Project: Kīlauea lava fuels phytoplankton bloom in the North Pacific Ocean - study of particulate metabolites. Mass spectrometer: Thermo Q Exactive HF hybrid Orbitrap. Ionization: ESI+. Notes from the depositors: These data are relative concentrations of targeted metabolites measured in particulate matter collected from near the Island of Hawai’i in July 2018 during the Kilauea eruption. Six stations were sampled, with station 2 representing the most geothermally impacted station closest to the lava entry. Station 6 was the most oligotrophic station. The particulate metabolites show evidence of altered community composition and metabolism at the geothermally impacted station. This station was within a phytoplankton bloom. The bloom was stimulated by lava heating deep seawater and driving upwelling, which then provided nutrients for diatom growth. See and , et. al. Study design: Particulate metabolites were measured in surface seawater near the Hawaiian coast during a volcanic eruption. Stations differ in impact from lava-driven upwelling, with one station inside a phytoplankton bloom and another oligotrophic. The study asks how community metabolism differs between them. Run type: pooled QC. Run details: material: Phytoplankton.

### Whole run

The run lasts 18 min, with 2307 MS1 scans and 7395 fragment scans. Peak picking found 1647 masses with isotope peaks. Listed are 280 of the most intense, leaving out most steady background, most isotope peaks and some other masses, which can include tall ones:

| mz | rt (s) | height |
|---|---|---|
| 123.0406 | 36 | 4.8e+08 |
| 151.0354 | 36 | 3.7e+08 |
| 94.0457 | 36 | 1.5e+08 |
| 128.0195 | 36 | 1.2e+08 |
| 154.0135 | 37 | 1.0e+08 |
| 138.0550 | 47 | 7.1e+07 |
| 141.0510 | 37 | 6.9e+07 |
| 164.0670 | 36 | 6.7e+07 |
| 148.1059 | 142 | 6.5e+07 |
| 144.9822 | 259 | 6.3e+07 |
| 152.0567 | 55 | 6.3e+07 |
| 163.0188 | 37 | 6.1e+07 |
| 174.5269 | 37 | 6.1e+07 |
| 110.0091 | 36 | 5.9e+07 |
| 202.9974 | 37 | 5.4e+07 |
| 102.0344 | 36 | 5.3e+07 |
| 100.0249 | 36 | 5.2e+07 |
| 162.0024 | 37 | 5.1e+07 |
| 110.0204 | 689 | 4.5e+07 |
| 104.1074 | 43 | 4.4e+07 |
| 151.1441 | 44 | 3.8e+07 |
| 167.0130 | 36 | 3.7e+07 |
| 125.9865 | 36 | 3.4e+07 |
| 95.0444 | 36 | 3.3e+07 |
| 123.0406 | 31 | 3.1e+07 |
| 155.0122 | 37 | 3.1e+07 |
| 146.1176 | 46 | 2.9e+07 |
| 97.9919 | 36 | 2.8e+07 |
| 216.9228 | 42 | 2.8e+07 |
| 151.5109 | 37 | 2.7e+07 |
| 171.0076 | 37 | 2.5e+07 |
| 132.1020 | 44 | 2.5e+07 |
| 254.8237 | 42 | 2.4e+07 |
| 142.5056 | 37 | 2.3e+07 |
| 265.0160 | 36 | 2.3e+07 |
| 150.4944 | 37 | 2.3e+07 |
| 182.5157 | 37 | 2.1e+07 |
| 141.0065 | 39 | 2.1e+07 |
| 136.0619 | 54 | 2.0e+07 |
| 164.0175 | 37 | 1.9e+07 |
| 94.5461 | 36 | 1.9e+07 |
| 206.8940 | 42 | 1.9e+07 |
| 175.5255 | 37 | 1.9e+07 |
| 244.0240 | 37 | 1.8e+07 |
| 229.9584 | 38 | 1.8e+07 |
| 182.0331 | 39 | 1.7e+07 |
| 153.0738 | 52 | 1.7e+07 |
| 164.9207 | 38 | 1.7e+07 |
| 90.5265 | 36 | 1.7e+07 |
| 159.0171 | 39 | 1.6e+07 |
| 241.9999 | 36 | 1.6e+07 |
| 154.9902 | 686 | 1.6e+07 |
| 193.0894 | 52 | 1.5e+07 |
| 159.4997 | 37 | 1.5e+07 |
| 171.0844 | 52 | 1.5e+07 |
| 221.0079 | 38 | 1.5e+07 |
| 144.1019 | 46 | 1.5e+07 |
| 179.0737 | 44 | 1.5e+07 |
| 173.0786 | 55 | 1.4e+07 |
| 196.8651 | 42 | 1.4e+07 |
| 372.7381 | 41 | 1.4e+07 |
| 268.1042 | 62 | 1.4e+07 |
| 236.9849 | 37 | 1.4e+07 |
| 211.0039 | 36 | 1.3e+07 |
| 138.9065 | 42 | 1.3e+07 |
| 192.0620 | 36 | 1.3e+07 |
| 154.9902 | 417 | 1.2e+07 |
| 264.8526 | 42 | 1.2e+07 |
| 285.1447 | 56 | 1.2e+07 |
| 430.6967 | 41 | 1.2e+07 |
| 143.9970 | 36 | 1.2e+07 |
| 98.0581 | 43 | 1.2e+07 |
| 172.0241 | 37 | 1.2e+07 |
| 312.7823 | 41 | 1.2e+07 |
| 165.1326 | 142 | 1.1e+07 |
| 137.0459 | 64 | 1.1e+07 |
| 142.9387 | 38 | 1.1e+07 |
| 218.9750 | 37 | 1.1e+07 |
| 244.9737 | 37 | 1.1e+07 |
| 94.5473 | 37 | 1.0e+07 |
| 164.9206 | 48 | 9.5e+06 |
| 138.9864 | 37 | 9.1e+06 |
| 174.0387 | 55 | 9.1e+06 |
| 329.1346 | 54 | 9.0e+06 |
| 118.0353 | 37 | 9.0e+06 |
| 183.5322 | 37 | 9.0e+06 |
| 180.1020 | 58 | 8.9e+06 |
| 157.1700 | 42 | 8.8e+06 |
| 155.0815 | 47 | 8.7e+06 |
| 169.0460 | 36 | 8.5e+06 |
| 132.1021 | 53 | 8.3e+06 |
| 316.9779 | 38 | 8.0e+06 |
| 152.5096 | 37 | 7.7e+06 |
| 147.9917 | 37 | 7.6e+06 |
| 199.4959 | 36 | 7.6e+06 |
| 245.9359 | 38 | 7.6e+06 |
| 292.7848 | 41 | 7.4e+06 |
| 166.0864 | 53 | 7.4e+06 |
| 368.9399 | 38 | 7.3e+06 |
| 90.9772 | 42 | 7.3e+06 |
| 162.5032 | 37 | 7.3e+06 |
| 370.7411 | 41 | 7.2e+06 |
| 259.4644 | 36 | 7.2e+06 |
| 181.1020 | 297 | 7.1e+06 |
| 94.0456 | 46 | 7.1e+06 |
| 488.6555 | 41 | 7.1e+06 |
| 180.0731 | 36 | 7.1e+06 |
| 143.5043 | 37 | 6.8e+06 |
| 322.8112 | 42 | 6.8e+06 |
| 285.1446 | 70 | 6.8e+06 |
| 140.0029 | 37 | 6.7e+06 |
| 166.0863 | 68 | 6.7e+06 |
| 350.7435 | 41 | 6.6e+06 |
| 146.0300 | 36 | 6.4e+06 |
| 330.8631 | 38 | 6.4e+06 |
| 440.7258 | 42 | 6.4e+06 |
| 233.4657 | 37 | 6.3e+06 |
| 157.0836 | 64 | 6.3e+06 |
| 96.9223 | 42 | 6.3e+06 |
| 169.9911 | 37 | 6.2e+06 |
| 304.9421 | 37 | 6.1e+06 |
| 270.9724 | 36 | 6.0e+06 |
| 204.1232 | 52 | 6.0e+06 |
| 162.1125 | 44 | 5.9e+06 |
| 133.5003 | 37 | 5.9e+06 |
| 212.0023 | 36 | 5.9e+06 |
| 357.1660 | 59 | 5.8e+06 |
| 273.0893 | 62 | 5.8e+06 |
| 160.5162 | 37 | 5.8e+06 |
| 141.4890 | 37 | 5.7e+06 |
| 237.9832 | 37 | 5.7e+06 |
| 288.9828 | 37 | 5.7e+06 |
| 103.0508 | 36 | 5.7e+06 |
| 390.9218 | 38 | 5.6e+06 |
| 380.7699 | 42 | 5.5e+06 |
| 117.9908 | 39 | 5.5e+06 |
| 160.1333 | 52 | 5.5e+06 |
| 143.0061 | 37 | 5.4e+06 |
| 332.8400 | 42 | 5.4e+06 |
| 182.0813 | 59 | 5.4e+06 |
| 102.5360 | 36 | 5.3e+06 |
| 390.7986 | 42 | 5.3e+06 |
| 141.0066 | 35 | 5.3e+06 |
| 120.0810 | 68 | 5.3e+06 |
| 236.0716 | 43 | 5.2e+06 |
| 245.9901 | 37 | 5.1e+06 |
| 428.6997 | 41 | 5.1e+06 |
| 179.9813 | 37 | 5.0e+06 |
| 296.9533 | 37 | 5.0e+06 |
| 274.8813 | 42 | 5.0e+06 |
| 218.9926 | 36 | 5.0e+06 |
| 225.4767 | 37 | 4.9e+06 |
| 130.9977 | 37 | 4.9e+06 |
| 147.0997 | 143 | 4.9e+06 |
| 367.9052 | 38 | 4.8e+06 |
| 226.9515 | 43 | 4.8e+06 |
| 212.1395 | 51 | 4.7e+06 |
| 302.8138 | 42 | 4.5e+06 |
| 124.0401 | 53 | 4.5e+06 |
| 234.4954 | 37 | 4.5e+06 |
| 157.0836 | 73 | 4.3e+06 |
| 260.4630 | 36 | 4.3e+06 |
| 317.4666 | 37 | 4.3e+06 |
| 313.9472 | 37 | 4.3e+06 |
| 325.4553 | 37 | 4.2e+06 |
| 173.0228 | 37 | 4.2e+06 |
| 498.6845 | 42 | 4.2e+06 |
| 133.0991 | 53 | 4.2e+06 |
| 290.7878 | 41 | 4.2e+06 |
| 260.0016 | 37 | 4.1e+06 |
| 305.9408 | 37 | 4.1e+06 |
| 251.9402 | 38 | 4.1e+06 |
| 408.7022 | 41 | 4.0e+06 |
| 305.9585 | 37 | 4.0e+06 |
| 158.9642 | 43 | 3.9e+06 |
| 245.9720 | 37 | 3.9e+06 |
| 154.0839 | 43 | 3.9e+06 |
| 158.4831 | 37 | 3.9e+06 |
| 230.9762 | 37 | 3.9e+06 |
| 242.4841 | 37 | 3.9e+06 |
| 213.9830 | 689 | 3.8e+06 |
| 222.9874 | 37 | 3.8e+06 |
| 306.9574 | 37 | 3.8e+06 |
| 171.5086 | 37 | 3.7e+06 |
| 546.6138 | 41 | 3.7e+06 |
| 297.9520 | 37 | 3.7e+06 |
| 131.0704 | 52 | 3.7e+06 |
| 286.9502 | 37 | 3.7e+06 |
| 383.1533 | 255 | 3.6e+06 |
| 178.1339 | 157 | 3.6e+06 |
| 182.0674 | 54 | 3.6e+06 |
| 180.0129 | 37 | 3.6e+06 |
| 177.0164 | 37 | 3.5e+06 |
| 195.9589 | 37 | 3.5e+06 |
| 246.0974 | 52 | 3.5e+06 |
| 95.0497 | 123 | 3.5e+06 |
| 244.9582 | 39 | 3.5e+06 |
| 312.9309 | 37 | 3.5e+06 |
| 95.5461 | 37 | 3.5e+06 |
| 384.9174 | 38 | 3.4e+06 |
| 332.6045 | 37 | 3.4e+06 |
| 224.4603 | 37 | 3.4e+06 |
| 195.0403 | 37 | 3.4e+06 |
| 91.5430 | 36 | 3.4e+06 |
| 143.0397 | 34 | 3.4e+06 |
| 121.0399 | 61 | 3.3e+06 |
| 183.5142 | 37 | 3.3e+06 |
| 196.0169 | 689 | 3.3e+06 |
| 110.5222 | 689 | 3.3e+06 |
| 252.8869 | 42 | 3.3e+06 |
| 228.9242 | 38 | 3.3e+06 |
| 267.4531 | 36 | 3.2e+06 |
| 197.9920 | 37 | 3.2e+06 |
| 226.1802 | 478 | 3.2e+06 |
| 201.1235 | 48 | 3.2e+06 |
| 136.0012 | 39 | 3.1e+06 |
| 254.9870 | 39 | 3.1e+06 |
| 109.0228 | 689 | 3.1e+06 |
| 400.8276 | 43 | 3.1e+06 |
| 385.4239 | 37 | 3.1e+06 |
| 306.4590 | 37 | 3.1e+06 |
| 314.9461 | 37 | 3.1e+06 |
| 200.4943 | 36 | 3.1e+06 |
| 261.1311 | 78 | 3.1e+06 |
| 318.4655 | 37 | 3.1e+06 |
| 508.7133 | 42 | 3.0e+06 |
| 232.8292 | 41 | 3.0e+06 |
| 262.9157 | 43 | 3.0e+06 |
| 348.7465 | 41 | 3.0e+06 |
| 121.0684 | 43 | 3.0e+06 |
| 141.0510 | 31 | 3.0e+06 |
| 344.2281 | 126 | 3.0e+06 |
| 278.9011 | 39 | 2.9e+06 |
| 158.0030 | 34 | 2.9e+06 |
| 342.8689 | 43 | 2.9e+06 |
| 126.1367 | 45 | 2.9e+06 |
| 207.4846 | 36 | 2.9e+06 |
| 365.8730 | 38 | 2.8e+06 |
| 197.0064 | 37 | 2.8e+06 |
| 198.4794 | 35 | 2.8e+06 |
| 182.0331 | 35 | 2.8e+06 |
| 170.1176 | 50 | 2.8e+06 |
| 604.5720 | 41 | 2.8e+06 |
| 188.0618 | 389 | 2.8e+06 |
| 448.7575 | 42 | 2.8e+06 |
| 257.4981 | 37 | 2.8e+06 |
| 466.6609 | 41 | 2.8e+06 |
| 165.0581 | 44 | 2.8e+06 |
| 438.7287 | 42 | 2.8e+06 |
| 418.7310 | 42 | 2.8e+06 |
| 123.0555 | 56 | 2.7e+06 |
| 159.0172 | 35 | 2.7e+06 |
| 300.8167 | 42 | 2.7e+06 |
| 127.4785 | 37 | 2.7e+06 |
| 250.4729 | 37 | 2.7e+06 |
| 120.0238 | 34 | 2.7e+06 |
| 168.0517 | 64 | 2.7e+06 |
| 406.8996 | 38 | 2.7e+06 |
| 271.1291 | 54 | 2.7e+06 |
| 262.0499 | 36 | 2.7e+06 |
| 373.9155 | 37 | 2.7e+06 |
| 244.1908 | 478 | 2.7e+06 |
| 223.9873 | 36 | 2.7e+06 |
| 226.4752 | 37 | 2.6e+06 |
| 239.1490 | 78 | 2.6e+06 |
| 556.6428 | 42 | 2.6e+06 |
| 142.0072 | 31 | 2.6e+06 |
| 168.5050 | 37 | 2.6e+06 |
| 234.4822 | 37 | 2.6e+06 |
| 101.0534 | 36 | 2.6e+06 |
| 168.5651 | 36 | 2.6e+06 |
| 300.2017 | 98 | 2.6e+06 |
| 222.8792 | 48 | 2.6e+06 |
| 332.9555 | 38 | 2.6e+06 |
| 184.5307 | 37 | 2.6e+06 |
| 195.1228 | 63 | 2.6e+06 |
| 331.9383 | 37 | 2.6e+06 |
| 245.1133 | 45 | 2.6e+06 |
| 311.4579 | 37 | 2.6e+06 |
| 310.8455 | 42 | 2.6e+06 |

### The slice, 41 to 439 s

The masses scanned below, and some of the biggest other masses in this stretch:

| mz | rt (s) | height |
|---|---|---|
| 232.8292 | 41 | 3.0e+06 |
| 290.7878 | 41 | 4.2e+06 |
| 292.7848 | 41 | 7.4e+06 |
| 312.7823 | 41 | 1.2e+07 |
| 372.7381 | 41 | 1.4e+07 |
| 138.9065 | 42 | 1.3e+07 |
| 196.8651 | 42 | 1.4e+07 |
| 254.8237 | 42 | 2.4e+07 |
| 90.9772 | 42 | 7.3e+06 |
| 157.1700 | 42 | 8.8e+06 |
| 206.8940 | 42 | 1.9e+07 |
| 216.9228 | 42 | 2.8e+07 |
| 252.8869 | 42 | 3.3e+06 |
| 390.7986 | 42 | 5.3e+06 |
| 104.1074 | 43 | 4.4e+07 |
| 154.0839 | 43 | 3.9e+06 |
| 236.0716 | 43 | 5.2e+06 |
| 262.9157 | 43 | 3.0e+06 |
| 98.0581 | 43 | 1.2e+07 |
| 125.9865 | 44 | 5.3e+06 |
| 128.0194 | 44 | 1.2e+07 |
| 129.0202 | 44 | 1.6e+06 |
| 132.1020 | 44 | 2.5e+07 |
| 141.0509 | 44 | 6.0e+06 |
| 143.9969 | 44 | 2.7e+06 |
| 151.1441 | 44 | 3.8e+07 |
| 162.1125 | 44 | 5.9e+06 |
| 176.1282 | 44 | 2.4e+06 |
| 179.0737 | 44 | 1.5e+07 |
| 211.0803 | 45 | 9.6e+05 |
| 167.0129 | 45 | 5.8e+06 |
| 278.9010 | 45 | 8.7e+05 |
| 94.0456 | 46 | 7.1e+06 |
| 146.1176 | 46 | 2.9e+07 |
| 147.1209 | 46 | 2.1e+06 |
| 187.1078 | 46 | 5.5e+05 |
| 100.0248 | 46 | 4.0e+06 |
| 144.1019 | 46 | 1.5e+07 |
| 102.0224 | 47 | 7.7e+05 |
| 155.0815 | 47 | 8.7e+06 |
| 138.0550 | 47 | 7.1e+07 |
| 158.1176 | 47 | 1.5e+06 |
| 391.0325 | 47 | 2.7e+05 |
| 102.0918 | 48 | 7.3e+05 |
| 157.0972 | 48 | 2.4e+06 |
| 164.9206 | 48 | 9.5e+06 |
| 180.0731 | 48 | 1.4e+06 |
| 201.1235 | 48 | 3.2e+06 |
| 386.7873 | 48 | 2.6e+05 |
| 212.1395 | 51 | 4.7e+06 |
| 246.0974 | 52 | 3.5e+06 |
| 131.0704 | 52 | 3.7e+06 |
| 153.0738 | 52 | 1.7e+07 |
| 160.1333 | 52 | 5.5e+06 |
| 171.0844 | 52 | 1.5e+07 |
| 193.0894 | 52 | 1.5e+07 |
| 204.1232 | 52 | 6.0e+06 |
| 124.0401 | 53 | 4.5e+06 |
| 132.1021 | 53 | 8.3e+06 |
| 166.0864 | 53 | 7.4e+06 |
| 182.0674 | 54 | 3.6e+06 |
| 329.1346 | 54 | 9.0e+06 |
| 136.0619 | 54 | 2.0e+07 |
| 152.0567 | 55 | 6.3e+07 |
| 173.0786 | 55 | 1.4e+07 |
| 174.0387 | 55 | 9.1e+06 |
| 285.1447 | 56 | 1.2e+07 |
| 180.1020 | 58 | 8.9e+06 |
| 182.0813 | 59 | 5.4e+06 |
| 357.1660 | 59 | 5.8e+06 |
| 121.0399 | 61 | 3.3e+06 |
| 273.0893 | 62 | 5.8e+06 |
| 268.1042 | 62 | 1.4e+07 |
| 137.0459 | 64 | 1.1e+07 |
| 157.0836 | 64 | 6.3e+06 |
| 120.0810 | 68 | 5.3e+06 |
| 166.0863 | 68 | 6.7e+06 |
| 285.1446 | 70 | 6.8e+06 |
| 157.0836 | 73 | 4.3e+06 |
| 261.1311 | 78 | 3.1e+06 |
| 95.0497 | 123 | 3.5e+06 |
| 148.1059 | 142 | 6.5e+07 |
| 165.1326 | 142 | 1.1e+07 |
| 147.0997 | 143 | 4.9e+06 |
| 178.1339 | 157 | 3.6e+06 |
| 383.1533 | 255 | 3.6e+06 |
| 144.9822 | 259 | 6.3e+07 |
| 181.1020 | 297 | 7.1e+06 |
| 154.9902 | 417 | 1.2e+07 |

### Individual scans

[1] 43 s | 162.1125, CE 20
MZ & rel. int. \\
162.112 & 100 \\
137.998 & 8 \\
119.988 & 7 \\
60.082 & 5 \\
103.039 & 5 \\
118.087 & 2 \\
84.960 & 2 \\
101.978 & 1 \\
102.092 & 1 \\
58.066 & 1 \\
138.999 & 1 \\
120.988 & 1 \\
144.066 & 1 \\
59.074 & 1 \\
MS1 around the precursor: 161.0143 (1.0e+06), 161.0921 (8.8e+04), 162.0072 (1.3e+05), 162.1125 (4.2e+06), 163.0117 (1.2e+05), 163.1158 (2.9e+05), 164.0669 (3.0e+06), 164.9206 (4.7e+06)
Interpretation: The ion is C7H16NO3+.

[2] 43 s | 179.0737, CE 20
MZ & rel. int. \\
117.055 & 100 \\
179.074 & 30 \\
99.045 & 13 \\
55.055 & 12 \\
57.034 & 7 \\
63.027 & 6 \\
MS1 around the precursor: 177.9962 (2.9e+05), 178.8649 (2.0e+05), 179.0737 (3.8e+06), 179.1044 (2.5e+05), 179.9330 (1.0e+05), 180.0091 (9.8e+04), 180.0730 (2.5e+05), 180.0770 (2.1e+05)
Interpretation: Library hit: C[S+](C)CCC(O)CC(=O)[O-]; C7H14O3S; [M+H]+.
Peak formulas, by exact mass: 55.055 = C4H7+ (C3H8O3S lost); 57.034 = C3H5O+ (C4H10O2S lost); 63.027 = C2H7S+ (C5H8O3 lost); 99.045 = C5H7O2+; 117.055 = C5H9O3+ (C2H6S lost); 179.074 = C7H15O3S+ (precursor)

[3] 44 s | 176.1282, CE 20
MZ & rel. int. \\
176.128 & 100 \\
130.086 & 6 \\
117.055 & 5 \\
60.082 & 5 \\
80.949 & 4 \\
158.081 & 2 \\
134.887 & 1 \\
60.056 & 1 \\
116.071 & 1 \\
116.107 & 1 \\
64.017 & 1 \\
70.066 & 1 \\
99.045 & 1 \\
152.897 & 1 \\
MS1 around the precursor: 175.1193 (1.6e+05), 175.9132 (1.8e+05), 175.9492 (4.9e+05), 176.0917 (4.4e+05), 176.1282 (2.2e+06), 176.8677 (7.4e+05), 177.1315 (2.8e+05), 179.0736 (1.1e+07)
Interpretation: The ion is C8H18NO3+.
Peak formulas, by exact mass: 60.082 = C3H10N+ (C5H8O3 lost); 70.066 = C4H8N+ (C4H10O3 lost); 99.045 = C5H7O2+; 116.071 = C5H10NO2+ (C3H8O lost); 116.107 = C6H14NO+ (C2H4O2 lost); 117.055 = C5H9O3+ (C3H9N lost); 130.086 = C6H12NO2+ (C2H6O lost); 176.128 = C8H18NO3+ (precursor)

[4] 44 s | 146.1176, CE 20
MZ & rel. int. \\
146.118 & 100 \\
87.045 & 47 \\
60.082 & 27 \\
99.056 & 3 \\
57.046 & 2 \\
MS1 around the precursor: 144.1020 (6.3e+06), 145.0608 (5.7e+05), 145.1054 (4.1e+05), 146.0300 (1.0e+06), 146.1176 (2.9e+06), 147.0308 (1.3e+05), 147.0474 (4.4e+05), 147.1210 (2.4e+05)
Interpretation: [M]+ of C7H16NO2; best candidate, uncertain: Acetylcholine, CC(=O)OCC[N+](C)(C)C. Class: Organonitrogen compounds.
Peak formulas, by exact mass: 60.082 = C3H10N+ (C4H6O2 lost); 87.045 = C4H7O2+ (C3H9N lost); 146.118 = C7H16NO2+ (precursor)
Candidates for C7H16NO2 [M]+, with the chance of each: Acetylcholine, CC(=O)OCC[N+](C)(C)C (0.69); Deoxycarnitine, C[N+](C)(C)CCCC(=O)O (0.05); other (0.26)

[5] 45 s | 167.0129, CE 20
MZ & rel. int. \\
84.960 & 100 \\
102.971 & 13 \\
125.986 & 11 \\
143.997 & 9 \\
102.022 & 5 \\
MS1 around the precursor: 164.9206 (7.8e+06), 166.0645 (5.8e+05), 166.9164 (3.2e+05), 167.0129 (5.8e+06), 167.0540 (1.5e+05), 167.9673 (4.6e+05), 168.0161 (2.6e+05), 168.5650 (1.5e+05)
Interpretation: Reads as inorganic or metal-containing ion.

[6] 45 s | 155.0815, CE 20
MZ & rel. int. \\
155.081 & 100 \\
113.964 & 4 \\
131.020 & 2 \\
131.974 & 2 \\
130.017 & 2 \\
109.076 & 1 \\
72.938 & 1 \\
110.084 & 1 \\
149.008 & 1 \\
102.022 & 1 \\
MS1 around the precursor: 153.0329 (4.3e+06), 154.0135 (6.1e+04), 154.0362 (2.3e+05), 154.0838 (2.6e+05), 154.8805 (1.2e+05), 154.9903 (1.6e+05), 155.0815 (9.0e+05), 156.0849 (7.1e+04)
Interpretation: C7H11N2O2+; most likely C7H10N2O2 as [M+H]+. No structure assigned.

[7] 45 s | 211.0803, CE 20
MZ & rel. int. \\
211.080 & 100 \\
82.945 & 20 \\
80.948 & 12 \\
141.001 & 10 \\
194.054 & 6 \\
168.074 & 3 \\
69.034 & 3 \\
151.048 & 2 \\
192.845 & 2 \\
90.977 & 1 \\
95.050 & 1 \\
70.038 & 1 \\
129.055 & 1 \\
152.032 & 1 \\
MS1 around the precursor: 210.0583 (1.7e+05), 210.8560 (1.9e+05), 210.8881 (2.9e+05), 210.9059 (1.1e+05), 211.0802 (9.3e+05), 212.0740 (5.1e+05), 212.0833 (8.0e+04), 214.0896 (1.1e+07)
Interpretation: Mass differences fit NH3 to 194.054, HNCO to 168.074. Formula: undetermined. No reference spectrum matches.

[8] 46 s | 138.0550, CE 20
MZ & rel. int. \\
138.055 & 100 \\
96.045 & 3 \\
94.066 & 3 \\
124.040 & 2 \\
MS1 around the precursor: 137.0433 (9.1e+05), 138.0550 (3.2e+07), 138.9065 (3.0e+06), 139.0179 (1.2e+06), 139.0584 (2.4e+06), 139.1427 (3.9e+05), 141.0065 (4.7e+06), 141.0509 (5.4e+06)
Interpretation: The ion is C7H8NO2+. Class: Pyridines and derivatives.
Peak formulas, by exact mass: 94.066 = C6H8N+ (CO2 lost); 96.045 = C5H6NO+ (C2H2O lost); 124.040 = C6H6NO2+ (CH2 lost); 138.055 = C7H8NO2+ (precursor)

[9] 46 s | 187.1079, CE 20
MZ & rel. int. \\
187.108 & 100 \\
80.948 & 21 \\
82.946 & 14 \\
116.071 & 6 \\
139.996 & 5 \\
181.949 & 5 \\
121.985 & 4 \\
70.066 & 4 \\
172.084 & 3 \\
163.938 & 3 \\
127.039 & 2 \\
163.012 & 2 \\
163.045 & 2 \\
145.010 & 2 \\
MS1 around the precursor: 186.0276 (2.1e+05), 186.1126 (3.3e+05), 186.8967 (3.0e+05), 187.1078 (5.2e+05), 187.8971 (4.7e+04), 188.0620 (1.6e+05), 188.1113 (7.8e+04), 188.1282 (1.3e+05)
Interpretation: Formula: undetermined. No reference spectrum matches.

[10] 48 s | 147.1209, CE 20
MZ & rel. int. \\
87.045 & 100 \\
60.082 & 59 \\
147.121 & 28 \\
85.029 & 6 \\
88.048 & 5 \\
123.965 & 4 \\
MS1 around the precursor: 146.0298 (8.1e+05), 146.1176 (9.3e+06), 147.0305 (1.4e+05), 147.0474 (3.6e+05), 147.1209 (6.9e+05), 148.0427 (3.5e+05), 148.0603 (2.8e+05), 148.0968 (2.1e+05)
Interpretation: [M]+ of C7H16NO2; best candidate, uncertain: Acetylcholine, CC(=O)OCC[N+](C)(C)C. Class: Organonitrogen compounds. What was isolated is the M+1 isotope of that ion.

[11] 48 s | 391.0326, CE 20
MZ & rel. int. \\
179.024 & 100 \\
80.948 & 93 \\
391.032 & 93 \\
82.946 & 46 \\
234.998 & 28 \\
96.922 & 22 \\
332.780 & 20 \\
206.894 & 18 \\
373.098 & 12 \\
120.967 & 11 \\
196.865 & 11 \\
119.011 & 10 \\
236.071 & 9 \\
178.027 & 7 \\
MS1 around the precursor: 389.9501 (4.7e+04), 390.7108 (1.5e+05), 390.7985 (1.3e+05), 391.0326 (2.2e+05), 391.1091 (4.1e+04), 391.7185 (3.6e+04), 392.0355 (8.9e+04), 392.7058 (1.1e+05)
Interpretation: Reads as inorganic or metal-containing ion. The spectrum may be mixed.

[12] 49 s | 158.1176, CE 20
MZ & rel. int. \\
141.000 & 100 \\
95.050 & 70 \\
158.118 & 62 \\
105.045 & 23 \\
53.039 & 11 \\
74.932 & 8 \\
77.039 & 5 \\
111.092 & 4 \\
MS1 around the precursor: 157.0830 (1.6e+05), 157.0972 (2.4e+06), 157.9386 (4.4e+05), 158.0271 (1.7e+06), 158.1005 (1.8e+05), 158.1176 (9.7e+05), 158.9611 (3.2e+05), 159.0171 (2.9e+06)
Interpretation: The ion is C8H16NO2+. This ion alone may not settle the call. The spectrum may be mixed.

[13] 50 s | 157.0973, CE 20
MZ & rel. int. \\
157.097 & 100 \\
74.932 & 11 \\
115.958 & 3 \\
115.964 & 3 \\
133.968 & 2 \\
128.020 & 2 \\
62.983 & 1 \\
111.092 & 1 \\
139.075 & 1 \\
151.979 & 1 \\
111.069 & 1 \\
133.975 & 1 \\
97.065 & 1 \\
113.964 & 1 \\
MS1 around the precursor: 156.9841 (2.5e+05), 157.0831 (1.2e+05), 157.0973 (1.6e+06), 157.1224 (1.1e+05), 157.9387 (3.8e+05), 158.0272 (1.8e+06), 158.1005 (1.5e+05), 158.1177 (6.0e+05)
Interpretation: Best ion formula, uncertain: C7H13N2O2+. This spectrum alone may not be enough to confirm it.

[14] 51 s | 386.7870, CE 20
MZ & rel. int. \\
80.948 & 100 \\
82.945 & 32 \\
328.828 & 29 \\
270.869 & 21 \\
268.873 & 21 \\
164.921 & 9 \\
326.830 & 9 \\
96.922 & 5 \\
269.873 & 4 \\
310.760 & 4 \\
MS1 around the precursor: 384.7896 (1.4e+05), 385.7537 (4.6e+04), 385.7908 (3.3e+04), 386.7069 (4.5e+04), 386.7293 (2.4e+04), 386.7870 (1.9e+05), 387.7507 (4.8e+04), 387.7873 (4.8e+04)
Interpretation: Reads as inorganic or metal-containing ion.

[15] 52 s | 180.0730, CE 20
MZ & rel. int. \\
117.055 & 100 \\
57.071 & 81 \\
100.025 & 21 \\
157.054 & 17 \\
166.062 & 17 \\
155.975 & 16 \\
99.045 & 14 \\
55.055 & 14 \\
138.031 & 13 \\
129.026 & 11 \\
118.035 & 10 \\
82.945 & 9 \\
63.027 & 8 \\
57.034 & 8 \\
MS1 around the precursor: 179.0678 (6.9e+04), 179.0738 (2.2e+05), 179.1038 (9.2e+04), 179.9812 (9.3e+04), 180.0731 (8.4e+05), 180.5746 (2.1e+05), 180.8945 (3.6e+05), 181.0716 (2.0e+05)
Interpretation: Reads as multiply charged ion. This ion alone may not settle the call.

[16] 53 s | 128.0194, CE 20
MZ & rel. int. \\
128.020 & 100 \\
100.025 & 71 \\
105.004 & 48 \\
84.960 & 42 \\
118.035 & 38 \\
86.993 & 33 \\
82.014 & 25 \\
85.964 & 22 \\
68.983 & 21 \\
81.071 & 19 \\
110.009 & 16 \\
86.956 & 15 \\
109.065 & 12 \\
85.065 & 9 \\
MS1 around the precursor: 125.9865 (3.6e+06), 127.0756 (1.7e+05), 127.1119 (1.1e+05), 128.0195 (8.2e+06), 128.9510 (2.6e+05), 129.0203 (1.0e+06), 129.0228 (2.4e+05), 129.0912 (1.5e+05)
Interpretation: Reads as magnesium adduct ion (MgC3H6NO3+).

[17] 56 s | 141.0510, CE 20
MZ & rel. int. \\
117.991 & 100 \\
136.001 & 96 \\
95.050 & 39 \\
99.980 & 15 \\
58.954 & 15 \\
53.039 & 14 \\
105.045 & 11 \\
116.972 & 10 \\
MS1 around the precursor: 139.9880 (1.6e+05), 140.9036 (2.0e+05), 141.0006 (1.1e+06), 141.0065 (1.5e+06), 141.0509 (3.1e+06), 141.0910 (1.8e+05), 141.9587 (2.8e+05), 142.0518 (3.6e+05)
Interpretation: Formula: undetermined. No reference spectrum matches. The spectrum may be mixed.

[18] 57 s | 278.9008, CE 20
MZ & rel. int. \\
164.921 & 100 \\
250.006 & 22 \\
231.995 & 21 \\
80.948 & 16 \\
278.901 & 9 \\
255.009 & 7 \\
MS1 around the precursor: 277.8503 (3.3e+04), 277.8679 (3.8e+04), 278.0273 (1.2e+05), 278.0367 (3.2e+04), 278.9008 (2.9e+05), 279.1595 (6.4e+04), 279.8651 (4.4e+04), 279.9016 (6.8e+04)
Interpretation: Reads as inorganic or metal-containing ion.

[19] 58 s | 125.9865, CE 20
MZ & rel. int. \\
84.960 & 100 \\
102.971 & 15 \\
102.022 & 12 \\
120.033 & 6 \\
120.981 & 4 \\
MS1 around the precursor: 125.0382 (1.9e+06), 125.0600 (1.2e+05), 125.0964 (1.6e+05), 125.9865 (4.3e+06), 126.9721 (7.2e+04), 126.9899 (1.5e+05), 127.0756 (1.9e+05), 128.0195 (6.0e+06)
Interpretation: Reads as calcium adduct ion (CaC3H4NO2+).

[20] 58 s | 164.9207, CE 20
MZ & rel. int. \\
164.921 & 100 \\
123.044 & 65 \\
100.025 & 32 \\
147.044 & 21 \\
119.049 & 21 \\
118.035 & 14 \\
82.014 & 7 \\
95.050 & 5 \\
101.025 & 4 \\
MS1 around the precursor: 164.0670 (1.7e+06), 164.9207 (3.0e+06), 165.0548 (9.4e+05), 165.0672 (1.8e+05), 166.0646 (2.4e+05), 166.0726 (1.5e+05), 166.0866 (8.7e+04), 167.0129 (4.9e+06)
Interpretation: Formula: undetermined. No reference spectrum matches.

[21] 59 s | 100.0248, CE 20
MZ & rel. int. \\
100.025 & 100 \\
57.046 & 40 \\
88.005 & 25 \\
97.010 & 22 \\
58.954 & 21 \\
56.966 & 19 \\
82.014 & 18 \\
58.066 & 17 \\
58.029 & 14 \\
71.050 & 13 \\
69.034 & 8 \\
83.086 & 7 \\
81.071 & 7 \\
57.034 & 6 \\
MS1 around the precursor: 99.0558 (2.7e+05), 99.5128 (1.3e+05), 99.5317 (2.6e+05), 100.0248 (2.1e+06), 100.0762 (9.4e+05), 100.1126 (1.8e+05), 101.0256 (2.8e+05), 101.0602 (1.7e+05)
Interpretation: Mass differences fit H2O to 82.014. Formula: undetermined. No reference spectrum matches.

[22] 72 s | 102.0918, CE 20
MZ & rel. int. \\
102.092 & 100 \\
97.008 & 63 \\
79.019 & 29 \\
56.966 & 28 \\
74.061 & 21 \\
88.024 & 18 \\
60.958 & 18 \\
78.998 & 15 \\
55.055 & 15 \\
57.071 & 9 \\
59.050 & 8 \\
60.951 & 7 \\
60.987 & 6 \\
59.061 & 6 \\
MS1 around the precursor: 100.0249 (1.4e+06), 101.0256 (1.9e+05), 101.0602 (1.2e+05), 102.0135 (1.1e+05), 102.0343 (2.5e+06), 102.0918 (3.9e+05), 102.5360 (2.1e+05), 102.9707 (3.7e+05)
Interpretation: The ion is C5H12NO+. The spectrum may be mixed.

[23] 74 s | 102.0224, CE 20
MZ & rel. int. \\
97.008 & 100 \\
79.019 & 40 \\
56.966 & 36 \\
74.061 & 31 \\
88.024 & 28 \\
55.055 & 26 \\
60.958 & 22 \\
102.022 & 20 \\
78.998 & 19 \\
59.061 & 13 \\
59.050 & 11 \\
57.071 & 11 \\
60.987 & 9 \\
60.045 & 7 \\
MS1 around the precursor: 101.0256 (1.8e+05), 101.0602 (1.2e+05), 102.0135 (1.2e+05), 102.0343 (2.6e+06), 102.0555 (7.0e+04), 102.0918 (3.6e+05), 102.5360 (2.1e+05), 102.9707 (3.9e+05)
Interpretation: Mass differences fit C2H7N to 56.966. Formula: undetermined. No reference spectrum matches. The spectrum may be mixed.

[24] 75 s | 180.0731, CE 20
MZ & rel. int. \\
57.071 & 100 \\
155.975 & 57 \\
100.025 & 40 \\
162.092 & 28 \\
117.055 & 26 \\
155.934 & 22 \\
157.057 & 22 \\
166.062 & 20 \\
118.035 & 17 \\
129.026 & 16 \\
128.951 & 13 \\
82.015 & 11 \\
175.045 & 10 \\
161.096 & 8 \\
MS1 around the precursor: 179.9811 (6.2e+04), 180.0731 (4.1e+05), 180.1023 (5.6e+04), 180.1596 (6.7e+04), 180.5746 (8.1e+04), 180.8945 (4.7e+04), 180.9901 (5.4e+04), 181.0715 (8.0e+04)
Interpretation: Formula: undetermined. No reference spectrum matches.

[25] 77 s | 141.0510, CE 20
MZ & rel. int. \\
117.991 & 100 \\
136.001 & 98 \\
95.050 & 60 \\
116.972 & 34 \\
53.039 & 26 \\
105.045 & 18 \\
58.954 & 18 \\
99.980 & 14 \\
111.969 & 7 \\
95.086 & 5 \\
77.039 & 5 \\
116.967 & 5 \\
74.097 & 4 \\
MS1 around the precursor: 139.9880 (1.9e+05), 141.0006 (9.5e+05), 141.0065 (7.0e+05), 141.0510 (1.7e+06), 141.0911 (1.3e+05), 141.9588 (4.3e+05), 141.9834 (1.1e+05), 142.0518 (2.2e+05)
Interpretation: Formula: undetermined. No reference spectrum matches. The spectrum may be mixed.

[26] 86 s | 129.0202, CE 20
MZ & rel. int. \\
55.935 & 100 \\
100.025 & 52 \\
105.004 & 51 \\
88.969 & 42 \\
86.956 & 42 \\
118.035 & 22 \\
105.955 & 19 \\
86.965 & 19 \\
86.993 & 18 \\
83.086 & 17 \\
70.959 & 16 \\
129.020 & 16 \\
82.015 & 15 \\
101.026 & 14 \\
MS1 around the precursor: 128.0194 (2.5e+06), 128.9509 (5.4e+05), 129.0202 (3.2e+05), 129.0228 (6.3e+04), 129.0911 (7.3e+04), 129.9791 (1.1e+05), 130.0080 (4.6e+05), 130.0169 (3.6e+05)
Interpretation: Formula: undetermined. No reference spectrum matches. The spectrum may be mixed.

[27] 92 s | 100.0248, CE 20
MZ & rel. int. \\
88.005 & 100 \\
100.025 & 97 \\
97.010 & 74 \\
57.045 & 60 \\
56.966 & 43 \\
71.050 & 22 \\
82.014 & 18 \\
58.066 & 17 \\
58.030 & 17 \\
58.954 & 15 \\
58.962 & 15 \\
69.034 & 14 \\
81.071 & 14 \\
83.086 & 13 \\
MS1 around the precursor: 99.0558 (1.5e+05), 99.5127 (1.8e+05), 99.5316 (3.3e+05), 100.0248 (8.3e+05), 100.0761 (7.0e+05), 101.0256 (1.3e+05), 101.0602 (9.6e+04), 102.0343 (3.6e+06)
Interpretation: Formula: undetermined. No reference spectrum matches. The spectrum may be mixed.

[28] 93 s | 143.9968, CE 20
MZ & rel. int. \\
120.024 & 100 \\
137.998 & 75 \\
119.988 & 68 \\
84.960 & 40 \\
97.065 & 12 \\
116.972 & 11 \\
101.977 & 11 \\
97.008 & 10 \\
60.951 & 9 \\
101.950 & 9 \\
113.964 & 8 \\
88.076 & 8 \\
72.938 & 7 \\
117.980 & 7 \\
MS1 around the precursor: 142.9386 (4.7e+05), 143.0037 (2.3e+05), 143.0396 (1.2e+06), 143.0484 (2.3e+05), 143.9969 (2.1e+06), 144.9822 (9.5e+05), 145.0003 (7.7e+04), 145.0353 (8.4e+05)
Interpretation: Formula: undetermined. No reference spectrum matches.

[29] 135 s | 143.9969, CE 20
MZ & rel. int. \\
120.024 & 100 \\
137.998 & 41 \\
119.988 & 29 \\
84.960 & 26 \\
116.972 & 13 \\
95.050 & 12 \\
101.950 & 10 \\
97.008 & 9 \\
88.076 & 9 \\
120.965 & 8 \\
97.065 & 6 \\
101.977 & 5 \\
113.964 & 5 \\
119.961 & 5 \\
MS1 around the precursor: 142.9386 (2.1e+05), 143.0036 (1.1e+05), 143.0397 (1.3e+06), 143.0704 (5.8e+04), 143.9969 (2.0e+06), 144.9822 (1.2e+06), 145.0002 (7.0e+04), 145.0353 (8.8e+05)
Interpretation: Formula: undetermined. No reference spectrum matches.

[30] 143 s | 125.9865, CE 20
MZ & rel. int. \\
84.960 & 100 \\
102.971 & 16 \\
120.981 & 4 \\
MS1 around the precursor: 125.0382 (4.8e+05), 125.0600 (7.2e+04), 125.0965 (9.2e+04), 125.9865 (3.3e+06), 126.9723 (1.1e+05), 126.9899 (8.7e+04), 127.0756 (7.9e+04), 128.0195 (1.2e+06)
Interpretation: Reads as calcium adduct ion (CaC3H4NO2+).

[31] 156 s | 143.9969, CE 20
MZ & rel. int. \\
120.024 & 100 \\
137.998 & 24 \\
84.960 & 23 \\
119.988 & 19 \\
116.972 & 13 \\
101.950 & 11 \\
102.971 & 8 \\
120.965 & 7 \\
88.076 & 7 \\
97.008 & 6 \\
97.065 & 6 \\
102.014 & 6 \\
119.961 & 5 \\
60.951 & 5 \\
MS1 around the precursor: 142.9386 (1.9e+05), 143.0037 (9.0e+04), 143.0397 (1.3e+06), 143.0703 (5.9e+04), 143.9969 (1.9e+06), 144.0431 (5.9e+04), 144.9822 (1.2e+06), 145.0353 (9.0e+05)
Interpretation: Mass differences fit C3H6 to 101.950. Formula: undetermined. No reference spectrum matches.

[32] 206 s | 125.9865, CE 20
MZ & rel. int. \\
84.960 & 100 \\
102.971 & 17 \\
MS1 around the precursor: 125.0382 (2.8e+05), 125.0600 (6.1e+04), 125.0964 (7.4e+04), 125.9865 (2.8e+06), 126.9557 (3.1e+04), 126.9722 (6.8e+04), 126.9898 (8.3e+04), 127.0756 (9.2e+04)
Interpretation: Reads as calcium adduct ion (CaC3H4NO2+).

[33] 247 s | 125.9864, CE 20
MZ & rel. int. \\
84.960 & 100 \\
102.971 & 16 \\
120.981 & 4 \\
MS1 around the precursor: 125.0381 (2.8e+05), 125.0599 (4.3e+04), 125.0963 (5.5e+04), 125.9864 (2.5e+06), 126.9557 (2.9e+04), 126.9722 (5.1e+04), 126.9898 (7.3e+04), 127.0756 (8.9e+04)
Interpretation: Reads as calcium adduct ion (CaC3H4NO2+).

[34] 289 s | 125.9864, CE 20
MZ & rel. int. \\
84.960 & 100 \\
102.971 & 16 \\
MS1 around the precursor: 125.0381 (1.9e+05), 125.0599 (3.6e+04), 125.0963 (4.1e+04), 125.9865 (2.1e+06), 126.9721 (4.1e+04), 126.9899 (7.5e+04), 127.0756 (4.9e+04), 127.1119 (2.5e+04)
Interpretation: Reads as calcium adduct ion (CaC3H4NO2+).

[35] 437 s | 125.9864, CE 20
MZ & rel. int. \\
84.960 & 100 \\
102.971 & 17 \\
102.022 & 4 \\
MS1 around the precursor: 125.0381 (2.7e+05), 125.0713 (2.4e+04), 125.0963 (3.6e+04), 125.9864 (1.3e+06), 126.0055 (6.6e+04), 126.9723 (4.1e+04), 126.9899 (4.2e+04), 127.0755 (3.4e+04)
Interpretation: Reads as calcium adduct ion (CaC3H4NO2+).

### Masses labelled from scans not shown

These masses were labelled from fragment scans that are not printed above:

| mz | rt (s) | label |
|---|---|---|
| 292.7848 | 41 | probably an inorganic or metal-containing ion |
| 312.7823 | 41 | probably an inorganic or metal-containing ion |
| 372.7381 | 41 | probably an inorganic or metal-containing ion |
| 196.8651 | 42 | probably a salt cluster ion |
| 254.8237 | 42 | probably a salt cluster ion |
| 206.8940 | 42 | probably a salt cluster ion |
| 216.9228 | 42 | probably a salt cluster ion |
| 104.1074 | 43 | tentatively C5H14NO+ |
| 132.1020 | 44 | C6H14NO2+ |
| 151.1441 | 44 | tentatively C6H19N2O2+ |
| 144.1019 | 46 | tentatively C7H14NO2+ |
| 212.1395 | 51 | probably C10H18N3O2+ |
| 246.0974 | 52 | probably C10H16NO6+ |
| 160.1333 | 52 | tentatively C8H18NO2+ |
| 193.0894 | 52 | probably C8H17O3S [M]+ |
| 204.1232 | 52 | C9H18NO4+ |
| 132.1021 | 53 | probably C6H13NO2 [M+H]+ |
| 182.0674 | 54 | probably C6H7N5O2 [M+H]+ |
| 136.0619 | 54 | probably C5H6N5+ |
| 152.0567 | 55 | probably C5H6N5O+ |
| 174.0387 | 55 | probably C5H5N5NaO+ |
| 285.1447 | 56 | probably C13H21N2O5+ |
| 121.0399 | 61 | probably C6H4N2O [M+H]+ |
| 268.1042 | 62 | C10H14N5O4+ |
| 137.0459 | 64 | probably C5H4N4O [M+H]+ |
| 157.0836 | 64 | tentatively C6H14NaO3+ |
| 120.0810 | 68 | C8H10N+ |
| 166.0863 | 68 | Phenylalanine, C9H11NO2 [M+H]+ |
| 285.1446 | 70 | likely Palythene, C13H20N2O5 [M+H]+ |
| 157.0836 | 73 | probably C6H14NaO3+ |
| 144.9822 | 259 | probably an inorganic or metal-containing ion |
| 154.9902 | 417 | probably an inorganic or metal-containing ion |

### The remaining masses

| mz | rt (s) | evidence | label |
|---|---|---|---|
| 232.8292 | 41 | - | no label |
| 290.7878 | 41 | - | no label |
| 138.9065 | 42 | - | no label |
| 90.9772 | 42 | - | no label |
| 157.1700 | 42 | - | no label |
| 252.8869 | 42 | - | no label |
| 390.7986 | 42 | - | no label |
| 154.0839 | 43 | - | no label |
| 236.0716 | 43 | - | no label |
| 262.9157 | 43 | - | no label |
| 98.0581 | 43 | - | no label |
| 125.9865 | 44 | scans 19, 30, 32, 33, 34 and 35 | probably a calcium adduct ion |
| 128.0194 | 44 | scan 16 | probably a magnesium adduct ion |
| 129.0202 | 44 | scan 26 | no label |
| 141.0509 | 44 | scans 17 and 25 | no label |
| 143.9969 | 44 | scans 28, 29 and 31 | no label |
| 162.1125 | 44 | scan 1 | probably C7H16NO3+ |
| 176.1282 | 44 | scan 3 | C8H18NO3+ |
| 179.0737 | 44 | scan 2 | putatively C[S+](C)CCC(O)CC(=O)[O-], C7H14O3S [M+H]+ |
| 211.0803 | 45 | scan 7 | no label |
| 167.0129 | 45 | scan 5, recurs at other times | probably an inorganic or metal-containing ion (perhaps background, or a peak's tail) |
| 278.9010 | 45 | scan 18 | probably an inorganic or metal-containing ion |
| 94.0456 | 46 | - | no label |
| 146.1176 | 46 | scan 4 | tentatively Acetylcholine, C7H16NO2 [M]+ |
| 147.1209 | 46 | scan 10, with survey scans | probably an isotope peak of 146.1176 |
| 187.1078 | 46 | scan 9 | no label |
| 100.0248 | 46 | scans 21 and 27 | no label |
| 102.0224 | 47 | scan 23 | no label |
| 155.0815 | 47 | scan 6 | probably C7H10N2O2 [M+H]+ |
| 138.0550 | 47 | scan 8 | C7H8NO2+ |
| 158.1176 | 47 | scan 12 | probably C8H16NO2+ (the spectrum may be mixed) |
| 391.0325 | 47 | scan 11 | probably an inorganic or metal-containing ion |
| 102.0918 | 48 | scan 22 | probably C5H12NO+ (the spectrum may be mixed) |
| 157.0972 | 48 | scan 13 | tentatively C7H13N2O2+ |
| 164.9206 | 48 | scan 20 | no label |
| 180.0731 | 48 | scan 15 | probably a multiply charged ion |
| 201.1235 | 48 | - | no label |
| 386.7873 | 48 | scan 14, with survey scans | probably an isotope peak of 384.7900 |
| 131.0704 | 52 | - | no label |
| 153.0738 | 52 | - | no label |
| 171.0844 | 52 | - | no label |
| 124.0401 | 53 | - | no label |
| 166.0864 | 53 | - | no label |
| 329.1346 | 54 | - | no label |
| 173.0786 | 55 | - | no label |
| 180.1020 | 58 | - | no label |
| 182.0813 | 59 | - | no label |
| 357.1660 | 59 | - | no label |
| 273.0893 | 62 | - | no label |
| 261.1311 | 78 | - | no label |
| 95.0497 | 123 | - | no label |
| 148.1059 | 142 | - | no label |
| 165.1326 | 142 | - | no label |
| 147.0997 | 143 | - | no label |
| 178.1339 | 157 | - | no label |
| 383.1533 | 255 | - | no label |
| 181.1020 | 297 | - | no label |